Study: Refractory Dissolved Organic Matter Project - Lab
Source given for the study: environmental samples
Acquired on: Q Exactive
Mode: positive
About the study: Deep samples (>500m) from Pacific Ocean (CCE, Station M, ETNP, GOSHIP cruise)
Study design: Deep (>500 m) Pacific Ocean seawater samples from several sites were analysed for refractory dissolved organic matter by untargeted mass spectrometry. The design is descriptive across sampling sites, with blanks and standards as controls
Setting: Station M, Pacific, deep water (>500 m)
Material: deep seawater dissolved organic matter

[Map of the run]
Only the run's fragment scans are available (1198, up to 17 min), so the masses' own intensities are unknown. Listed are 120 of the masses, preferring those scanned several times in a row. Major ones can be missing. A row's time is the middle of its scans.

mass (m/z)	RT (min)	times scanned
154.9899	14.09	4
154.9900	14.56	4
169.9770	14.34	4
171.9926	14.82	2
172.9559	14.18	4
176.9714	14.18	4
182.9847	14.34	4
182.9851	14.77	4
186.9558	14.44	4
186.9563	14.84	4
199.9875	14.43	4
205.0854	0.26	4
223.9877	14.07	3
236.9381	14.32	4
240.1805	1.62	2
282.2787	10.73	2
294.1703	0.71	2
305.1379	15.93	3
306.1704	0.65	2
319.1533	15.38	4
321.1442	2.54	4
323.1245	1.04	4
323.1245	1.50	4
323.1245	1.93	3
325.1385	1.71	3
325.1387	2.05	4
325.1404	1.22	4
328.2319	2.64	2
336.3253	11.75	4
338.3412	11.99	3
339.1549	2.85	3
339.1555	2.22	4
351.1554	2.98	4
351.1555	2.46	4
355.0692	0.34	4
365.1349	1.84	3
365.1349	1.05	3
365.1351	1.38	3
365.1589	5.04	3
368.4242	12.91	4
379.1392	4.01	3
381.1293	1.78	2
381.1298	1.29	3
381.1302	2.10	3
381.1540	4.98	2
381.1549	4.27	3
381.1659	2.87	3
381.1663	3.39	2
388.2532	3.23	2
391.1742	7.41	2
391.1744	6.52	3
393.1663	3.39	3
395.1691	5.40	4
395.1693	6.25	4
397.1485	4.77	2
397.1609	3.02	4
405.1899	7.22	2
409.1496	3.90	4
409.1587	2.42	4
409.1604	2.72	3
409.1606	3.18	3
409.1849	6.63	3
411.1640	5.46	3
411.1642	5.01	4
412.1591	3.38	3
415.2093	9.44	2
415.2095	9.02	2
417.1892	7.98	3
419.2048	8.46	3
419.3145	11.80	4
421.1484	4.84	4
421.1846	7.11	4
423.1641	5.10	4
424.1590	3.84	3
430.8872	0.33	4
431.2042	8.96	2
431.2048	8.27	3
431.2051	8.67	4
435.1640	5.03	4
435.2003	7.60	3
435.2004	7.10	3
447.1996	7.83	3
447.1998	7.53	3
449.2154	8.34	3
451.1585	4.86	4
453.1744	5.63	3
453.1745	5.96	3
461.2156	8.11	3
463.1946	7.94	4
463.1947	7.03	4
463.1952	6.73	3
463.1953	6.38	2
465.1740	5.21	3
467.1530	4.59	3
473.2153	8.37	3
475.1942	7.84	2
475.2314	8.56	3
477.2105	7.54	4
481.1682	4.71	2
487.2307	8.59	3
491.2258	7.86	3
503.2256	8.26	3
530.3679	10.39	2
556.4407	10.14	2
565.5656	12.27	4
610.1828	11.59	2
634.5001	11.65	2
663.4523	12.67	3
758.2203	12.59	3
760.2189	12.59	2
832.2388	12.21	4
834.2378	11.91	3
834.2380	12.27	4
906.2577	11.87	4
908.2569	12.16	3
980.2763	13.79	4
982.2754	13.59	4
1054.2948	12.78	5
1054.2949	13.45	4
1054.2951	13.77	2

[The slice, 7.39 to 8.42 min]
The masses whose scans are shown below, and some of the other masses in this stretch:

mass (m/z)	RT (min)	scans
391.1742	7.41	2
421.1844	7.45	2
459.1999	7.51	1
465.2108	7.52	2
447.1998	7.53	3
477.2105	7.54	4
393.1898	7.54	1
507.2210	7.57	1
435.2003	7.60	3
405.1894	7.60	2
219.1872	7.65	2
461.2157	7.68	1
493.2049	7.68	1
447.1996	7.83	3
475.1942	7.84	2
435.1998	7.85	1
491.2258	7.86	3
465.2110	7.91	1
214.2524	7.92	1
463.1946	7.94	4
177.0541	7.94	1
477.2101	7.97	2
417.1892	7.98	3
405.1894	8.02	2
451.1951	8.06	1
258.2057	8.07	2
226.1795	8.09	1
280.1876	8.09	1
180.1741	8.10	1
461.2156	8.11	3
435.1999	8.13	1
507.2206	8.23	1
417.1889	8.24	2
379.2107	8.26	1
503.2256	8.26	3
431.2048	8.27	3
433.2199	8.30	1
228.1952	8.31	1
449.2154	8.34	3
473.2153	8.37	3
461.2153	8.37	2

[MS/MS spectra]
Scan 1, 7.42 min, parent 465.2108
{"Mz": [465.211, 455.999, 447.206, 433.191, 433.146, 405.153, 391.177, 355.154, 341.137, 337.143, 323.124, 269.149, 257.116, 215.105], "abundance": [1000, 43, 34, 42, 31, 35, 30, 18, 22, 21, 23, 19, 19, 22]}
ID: Ion formula probably C24H33O9+. A better scan would help confirm this.

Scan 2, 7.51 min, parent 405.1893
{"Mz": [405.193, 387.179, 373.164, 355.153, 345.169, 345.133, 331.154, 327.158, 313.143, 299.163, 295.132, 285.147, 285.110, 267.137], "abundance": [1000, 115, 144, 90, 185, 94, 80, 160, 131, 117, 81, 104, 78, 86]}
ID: Mass differences fit H2O to 387.179. Ranked ion formulas (unconfirmed): C22H29O7+, score 0.83. The first would be C22H28O7 as [M+H]+. Under C22H29O7+: peaks explained: 387.179 C22H27O6+, 373.164 C21H25O6+, 355.153 C21H23O5+, 345.169 C20H25O5+, 327.158 C20H23O4+, 313.143 C19H21O4+, 299.163 C19H23O3+, 295.132 C19H19O3+, 285.147 C18H21O3+, 285.110 C17H17O4+, 267.137 C18H19O2+. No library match.

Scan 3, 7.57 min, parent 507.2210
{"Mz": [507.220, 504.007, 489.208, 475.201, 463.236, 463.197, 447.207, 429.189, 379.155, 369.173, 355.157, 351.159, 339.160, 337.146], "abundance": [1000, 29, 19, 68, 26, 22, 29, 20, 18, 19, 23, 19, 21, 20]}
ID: Ion formula probably C26H35O10+. A better scan would help confirm this.

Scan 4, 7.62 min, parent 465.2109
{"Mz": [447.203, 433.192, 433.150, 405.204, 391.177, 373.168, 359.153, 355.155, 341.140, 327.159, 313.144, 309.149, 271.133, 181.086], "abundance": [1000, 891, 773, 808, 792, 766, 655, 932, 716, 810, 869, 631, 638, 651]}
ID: Ion formula probably C24H33O9+. A better scan would help confirm this.

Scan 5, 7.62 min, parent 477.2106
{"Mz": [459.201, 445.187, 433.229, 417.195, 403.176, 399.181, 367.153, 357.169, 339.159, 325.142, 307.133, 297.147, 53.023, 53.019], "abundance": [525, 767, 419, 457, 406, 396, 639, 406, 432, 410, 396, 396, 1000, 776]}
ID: Mass differences fit C6H12O6 to 297.147. No formula scored well. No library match.

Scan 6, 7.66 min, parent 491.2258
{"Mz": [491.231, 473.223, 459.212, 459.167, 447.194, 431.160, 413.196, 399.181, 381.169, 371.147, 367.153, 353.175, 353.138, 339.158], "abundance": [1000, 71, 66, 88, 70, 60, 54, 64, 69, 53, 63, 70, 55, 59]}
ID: Ion formula probably C26H35O9+. A better scan would help confirm this.

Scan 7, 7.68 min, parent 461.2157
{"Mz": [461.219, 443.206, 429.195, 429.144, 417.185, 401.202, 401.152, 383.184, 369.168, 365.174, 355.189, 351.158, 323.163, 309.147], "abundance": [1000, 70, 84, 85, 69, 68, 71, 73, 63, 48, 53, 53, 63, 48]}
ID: Ion formula probably C25H33O8+.

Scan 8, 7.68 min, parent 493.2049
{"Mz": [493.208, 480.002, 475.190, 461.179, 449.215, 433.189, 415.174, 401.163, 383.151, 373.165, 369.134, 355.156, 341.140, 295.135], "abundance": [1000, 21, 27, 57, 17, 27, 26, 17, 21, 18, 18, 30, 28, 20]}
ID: Mass differences fit CH4O to 461.179, CO2 to 449.215. No formula scored well. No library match.

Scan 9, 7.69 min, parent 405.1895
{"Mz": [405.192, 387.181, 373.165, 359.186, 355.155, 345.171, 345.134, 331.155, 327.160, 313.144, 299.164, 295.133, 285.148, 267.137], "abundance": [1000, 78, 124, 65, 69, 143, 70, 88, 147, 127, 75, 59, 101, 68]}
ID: Ion formula probably C22H29O7+. A better scan would help confirm this.

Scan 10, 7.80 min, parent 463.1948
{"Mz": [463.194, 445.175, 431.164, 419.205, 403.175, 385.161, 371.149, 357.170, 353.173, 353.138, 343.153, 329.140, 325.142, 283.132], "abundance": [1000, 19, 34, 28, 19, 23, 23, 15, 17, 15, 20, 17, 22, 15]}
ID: Ion formula C24H31O9+; adduct and structure open. A better scan would help confirm this.

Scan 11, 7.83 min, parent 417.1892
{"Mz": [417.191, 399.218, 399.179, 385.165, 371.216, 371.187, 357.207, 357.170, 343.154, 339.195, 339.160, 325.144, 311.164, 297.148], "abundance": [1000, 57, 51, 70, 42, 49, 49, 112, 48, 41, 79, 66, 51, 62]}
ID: Ion formula probably C23H29O7+. Possibly formed in the source.

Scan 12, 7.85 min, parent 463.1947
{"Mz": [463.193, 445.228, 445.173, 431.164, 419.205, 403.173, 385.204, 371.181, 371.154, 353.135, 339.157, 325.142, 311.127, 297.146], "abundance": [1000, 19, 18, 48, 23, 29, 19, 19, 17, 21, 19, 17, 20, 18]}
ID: Ion formula C24H31O9+; adduct and structure open. A better scan would help confirm this.

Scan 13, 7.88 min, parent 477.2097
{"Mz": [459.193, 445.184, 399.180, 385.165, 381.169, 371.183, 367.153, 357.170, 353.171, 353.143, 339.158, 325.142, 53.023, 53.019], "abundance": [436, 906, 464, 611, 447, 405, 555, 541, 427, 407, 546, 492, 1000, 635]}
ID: Mass differences fit CH4O to 445.184. No formula scored well. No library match.

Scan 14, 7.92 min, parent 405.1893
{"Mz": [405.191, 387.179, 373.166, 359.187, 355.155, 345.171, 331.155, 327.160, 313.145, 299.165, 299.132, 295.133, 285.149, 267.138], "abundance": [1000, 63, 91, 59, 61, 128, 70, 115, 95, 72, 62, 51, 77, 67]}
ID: Ion formula probably C22H29O7+. The call may need more than this one scan.

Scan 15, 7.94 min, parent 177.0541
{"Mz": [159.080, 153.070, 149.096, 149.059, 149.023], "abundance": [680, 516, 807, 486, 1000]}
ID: Ion formula C10H9O3+; adduct and structure open. A better scan would help confirm this.

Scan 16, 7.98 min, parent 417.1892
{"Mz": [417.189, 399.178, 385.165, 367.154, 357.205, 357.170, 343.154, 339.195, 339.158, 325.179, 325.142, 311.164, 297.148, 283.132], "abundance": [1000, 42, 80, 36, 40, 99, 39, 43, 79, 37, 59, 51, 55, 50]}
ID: Mass differences fit H2O to 399.178. No formula scored well. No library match.

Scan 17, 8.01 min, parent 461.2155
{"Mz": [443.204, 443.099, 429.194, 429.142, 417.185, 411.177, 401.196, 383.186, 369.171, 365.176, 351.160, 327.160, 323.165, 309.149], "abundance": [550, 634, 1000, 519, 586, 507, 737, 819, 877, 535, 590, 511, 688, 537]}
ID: Ion formula C25H33O8+; adduct and structure open. A better scan would help confirm this.

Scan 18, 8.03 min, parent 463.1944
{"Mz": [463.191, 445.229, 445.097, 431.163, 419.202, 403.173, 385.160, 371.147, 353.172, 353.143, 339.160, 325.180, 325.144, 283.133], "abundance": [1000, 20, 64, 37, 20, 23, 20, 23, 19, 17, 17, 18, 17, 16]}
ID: Mass differences fit C2H4O2 to 403.173. No formula scored well. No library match.

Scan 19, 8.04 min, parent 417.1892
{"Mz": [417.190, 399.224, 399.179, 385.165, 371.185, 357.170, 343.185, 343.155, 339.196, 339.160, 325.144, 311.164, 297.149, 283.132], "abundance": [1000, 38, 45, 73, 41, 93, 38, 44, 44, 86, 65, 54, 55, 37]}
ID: Mass differences fit H2O to 399.179. No formula scored well. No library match.

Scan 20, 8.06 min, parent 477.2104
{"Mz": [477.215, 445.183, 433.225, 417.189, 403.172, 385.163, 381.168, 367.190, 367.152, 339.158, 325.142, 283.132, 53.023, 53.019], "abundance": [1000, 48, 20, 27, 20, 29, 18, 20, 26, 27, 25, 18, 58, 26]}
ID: Mass differences fit CH4O to 445.183, C2H4O2 to 417.189. No formula scored well. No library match.

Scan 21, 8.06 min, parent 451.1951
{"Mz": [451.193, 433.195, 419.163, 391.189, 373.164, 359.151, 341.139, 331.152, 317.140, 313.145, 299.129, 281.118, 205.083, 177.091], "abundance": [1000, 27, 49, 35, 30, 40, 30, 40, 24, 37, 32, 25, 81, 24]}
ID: Ion formula probably C23H31O9+. A better scan would help confirm this.

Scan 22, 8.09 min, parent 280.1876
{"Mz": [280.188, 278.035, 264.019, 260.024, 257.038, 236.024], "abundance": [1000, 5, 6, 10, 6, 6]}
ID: Ion formula C14H27NNaO3+; adduct and structure open. This ion alone may not settle the call.

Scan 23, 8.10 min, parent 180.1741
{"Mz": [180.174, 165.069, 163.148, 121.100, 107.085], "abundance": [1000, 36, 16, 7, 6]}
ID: Ion formula C12H22N+; adduct and structure open. Possibly formed in the source.

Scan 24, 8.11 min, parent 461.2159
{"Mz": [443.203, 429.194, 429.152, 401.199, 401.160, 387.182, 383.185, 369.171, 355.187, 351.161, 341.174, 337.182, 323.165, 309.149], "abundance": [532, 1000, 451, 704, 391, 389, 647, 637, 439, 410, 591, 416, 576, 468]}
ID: Ion formula C25H33O8+; adduct and structure open. A better scan would help confirm this.

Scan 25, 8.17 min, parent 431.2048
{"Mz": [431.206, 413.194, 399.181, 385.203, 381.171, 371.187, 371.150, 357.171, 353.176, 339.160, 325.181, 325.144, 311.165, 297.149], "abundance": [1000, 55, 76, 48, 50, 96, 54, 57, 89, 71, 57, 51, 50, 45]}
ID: Ion formula C24H31O7+; adduct and structure open. A better scan would help confirm this.

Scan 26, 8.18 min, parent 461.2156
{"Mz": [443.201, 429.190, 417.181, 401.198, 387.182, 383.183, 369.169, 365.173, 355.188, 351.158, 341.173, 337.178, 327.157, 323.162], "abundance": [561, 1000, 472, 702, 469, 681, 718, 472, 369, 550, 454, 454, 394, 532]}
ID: Ion formula C25H33O8+; adduct and structure open. A better scan would help confirm this.
Fragment ions:
- 429.190 C24H29O7+ (loss of CH4O)
- 369.169 C22H25O5+ (loss of C3H8O3)
- 365.173 C23H25O4+
- 355.188 C22H27O4+
- 351.158 C22H23O4+
- 341.173 C21H25O4+
- 337.178 C22H25O3+
- 327.157 C20H23O4+
- 323.162 C21H23O3+
Candidates for C25H32O8 [M+H]+, with the chance of each:
- CCOC(=O)C(C)=CC=CC1(C)OC(=O)C23CC=C(C(=O)OC)CCC2(OC(C)=O)C1CC3: 0.22
- CCc1occc1C1CC2(C)C(CCC3(C)C(C(=O)OC)CC(OC(C)=O)C(=O)C32)C(=O)O1: 0.06
- not listed: 0.72

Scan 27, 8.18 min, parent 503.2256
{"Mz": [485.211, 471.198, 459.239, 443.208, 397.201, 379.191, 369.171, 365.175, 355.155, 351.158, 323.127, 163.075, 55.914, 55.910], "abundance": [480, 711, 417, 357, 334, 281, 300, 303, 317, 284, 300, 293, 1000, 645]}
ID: Mass differences fit CH4O to 471.198. No formula scored well. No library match.

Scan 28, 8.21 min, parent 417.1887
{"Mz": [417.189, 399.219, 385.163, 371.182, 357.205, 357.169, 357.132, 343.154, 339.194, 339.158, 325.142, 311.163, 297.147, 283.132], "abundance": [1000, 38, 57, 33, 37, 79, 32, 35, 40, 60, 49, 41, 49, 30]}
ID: Mass differences fit CH2O2 to 371.182. No formula scored well. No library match.

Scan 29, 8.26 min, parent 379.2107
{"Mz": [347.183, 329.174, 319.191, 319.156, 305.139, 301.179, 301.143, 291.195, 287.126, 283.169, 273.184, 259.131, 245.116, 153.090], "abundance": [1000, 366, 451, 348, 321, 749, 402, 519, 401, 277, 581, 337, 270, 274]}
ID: Ion C21H31O6+, likely [M+H]+ of C21H30O6; structure open.
Fragment ions:
- 347.183 C20H27O5+ (loss of CH4O)
- 329.174 C20H25O4+
- 301.179 C19H25O3+ (loss of C2H6O3)
- 301.143 C18H21O4+
- 291.195 C18H27O3+ (loss of C3H4O3)
- 283.169 C19H23O2+
- 273.184 C18H25O2+
- 259.131 C16H19O3+
- 245.116 C15H17O3+
- 153.090 C9H13O2+

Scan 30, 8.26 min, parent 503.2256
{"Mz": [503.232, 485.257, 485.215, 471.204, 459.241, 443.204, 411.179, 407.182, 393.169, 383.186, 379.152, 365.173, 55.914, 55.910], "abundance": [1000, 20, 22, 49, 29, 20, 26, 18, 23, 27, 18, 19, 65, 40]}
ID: Mass differences fit H2O to 485.215, C2H4O2 to 443.204. No formula scored well. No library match.

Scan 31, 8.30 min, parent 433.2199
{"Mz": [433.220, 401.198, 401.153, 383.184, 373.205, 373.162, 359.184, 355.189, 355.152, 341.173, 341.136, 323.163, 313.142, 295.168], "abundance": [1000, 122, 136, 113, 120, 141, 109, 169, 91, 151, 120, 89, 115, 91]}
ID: Ion formula probably C24H33O7+. A better scan would help confirm this.
Fragment ions:
- 433.220 C24H33O7+ precursor
- 383.184 C23H27O5+
- 373.162 C21H25O6+ (loss of C3H8O)
- 359.184 C21H27O5+ (loss of C3H6O2)
- 355.189 C22H27O4+ (loss of C2H6O3)
- 355.152 C21H23O5+
- 341.173 C21H25O4+ (loss of C3H8O3)
- 323.163 C21H23O3+
- 313.142 C19H21O4+
- 295.168 C20H23O2+
Candidates, with the chance of each:
- Eplerenone hydroxy acid, COC(=O)C1CC2=CC(=O)CCC2(C)C23OC2CC2(C)C(CCC2(O)CCC(=O)O)C13 as [M+H]+: 0.11
- Chrolactomycin, C=C1C(=O)C2(OC)C(=O)OC34CC(C)C(C(=O)O)=CC3CCCC(C)CC(C)C1OC24 as [M+H]+: 0.09
- Nigakilactone E, COC1=CC(C)C2CC3OC(=O)CC4C(C)(O)C(OC)C(OC(C)=O)C(C2(C)C1=O)C34C as [M+H-H2O]+: 0.04
- not listed: 0.76

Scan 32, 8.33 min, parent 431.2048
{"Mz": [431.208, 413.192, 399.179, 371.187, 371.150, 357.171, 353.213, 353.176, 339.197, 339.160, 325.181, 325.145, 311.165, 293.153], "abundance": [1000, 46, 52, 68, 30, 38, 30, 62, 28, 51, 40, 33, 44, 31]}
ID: Mass differences fit H2O to 413.192, CH4O to 399.179. No formula scored well. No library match.

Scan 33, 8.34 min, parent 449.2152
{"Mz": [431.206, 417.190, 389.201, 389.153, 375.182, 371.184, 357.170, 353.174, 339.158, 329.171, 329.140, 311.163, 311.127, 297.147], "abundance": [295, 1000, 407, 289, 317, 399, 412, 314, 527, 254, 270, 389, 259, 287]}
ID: Ion C24H33O8+, likely [M+H]+ of C24H32O8; structure open.
Fragment ions:
- 417.190 C23H29O7+ (loss of CH4O)
- 371.184 C22H27O5+ (loss of C2H6O3)
- 353.174 C22H25O4+
- 339.158 C21H23O4+
- 311.163 C20H23O3+
- 297.147 C19H21O3+

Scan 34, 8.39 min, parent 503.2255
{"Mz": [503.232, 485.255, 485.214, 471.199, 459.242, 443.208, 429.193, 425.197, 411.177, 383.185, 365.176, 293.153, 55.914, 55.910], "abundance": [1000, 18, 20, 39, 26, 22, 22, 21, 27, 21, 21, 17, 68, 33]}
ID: Mass differences fit H2O to 485.214, CH4O to 471.199. No formula scored well. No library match.

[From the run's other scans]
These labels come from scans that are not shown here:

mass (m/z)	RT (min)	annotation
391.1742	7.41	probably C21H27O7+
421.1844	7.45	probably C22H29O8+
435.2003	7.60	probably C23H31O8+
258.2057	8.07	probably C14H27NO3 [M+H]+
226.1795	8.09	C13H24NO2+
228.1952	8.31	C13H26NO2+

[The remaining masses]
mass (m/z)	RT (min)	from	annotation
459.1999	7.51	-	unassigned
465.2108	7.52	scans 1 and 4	tentatively C24H33O9+
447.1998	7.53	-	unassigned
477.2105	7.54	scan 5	unassigned
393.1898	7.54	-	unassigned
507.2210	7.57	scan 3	tentatively C26H35O10+
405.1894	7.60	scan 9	tentatively C22H29O7+
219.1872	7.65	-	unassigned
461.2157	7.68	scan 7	tentatively C25H33O8+
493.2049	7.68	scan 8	unassigned
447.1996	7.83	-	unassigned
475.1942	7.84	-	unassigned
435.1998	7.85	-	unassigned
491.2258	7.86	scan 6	tentatively C26H35O9+
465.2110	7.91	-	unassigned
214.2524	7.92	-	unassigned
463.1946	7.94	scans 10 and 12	probably C24H31O9+
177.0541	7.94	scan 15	probably C10H9O3+
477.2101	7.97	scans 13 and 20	unassigned
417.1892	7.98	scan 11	tentatively C23H29O7+
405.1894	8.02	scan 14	tentatively C22H29O7+
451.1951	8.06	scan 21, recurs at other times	tentatively C23H31O9+ (perhaps background, or a peak's tail)
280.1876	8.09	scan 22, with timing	probably [M+Na]+ of the molecule that gives 258.2057 (C14H27NO3)
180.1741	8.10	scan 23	probably C12H22N+
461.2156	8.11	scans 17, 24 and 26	probably C25H33O8+
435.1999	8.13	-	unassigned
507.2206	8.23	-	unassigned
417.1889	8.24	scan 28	unassigned
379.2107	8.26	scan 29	probably C21H30O6 [M+H]+
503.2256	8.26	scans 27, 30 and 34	unassigned
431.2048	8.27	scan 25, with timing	probably [M+H-H2O]+ of the molecule that gives 449.2154 (C24H32O8)
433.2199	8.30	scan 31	tentatively C24H33O7+
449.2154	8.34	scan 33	probably C24H32O8 [M+H]+
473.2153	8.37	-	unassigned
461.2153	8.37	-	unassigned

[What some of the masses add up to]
- At 8.07 min, 2 masses probably come from one molecule, C14H27NO3: 258.2057 [M+H]+ and 280.1876 [M+Na]+.
- At 8.34 min, 2 masses probably come from one molecule, C24H32O8: 449.2154 [M+H]+ and 431.2048 [M+H-H2O]+.